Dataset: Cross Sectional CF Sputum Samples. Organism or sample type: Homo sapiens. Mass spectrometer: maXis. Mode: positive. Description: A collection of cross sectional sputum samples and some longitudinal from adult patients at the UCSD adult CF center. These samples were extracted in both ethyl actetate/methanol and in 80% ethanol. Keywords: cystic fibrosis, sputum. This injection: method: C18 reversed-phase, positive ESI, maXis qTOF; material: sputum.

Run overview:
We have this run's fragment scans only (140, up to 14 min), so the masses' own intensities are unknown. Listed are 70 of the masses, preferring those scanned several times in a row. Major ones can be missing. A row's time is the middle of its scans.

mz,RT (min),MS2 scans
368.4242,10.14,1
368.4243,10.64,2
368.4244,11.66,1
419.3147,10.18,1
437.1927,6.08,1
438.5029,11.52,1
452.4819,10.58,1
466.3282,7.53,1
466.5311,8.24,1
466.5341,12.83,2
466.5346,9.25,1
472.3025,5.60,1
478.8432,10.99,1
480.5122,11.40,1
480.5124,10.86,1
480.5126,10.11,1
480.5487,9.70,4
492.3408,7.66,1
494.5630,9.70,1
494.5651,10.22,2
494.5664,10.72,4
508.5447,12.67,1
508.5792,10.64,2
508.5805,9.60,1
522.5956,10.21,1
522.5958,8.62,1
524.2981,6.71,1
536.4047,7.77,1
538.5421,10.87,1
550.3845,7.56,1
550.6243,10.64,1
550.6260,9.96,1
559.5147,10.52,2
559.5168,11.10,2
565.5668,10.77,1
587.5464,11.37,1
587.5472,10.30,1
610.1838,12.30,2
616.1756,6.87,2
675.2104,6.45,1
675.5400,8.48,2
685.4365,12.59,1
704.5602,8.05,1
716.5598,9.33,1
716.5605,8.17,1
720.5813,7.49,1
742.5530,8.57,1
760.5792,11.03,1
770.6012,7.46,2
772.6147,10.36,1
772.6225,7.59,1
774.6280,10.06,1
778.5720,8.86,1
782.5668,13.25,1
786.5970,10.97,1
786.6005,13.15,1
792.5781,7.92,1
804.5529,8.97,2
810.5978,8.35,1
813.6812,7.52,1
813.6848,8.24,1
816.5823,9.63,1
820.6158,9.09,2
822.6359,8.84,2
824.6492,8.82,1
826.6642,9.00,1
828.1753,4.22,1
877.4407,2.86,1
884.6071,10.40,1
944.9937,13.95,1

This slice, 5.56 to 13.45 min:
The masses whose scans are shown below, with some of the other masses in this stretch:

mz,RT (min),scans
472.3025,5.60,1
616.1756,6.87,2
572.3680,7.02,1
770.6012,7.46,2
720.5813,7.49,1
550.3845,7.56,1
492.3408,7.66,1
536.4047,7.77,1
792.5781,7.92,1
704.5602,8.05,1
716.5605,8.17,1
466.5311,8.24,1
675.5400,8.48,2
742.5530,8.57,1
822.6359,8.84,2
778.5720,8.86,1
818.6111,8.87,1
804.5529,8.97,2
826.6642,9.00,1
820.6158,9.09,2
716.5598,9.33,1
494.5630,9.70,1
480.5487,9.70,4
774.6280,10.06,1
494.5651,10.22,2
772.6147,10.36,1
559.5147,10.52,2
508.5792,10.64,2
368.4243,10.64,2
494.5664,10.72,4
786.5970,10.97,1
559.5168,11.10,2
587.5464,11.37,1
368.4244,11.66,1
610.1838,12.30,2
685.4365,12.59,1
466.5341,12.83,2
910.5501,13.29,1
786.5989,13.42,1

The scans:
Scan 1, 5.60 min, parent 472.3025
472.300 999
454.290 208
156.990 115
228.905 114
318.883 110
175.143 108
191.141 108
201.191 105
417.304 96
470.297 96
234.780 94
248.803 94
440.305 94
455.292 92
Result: Ion formula probably C26H43NNaO5+.

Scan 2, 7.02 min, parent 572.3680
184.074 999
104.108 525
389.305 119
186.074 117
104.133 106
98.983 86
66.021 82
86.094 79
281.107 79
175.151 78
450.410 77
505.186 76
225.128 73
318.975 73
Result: [M+H]+ of LPC 22:4, C30H54NO7P (rule-based lipid annotation).
Annotated peaks: 104.108 C5H14NO+; 225.128 C16H17O+; 389.305 C25H41O3+

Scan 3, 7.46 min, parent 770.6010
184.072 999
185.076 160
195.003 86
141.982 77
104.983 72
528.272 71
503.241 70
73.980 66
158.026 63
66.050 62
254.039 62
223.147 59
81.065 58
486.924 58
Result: Lipid: PC O-36:3 (C44H84NO7P, [M+H]+).

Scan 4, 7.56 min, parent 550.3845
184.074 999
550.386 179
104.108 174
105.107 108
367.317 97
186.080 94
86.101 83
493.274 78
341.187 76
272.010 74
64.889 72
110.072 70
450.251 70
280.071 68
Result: Level 3: LPC 20:1 | C28H56NO7P | [M+H]+.

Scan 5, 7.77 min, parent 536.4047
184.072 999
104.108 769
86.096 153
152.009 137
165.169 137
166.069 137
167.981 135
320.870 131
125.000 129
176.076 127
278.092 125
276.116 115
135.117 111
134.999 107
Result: Ion formula probably C28H59NO6P+.

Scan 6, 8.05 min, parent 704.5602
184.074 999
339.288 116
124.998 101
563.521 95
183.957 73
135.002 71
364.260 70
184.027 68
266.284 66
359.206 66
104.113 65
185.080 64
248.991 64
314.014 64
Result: Level 3: PC O-31:1 | C39H78NO7P | [M+H]+.
Annotated peaks: 266.284 C18H36N+; 339.288 C21H39O3+; 364.260 C18H39NO4P+

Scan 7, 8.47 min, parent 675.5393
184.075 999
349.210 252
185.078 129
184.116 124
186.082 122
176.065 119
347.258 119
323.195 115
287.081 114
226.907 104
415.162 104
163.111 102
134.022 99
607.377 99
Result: sphingomyelin; SM 32:1;O2; C37H75N2O6P; [M+H]+.
Annotated peaks: 163.111 C11H15O+; 347.258 C22H35O3+

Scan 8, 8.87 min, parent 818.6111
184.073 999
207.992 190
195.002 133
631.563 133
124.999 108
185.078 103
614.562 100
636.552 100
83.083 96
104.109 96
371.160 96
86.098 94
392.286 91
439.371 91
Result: Ion formula probably C48H85NO7P+. This scan alone may not settle the call.
Annotated peaks: 124.999 C2H6O4P+; 207.992 C9H5O4P+•; 371.160 C18H28O6P+; 631.563 C41H75O4+

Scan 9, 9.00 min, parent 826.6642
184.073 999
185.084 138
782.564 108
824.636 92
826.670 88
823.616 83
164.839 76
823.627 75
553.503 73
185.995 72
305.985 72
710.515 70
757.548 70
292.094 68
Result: ether phosphatidylcholine; PC O-40:3; C48H92NO7P; [M+H]+.
Annotated peaks: 185.084 C12H11NO+•; 185.995 C6H5NO4P+; 292.094 C11H19NO6P+; 826.670 precursor

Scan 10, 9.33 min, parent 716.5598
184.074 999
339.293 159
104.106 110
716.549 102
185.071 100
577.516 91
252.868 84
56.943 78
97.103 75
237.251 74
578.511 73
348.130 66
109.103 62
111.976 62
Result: ether phosphatidylcholine; PC O-32:2; C40H78NO7P; [M+H]+.
Annotated peaks: 339.293 C24H37N+•; 577.516 C37H69O4+; 578.511 C36H68NO4+

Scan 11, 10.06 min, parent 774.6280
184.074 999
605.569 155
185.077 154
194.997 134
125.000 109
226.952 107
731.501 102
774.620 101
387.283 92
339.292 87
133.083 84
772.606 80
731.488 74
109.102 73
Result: By mass alone: 109.102 C8H13+.

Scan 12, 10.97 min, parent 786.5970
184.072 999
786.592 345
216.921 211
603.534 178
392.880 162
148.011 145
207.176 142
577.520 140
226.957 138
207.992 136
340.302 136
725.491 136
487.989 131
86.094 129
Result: PC 36:2, C44H84NO8P, [M+H]+; phosphatidylcholine by its class-specific fragments.
Annotated peaks: 207.176 C14H23O+; 207.992 C9H5O4P+•; 577.520 C37H69O4+; 603.534 C39H71O4+; 786.592 precursor

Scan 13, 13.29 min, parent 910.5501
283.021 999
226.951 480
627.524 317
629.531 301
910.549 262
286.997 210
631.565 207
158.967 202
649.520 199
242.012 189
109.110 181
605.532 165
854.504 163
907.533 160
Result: Tentatively the lipid PI 38:4 (C47H83O13P, [M+Na]+). What was isolated is the M+1 isotope of that ion.

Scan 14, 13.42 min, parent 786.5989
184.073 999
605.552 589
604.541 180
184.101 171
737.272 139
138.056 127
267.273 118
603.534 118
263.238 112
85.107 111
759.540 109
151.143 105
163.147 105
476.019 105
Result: phosphatidylcholine; PC 36:2; C44H84NO8P; [M+H]+.
Annotated peaks: 138.056 C7H8NO2+; 263.238 C18H31O+; 603.534 C39H71O4+; 605.552 C39H73O4+

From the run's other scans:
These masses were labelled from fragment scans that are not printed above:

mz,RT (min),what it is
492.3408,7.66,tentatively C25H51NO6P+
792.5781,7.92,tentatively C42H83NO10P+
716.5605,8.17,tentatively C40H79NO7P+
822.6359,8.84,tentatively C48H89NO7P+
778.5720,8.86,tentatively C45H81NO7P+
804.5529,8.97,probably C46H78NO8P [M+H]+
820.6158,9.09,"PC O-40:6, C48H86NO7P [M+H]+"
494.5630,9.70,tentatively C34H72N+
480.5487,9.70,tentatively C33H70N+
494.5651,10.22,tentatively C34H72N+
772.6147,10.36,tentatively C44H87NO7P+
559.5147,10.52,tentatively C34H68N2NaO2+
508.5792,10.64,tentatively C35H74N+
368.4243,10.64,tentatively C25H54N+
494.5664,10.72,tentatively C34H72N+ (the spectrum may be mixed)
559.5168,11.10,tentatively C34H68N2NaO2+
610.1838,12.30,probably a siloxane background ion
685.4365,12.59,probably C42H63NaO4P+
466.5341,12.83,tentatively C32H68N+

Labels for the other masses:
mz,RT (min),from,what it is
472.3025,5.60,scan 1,tentatively C26H43NNaO5+
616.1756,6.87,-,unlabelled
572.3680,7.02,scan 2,"LPC 22:4, C30H54NO7P [M+H]+"
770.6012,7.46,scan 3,"PC O-36:3, C44H84NO7P [M+H]+"
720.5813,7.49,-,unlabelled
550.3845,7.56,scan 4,"LPC 20:1, C28H56NO7P [M+H]+"
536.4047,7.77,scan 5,tentatively C28H59NO6P+
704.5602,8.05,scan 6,"PC O-31:1, C39H78NO7P [M+H]+"
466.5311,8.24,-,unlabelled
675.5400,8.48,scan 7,"SM 32:1;O2, C37H75N2O6P [M+H]+"
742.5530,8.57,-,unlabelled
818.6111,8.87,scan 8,tentatively C48H85NO7P+
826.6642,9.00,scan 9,"PC O-40:3, C48H92NO7P [M+H]+"
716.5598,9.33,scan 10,"PC O-32:2, C40H78NO7P [M+H]+"
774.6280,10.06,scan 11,unlabelled
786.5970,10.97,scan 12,"PC 36:2, C44H84NO8P [M+H]+"
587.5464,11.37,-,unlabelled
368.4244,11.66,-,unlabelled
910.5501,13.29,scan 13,perhaps an isotope peak of C47H83NaO13P+
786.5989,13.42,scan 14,"PC 36:2, C44H84NO8P [M+H]+"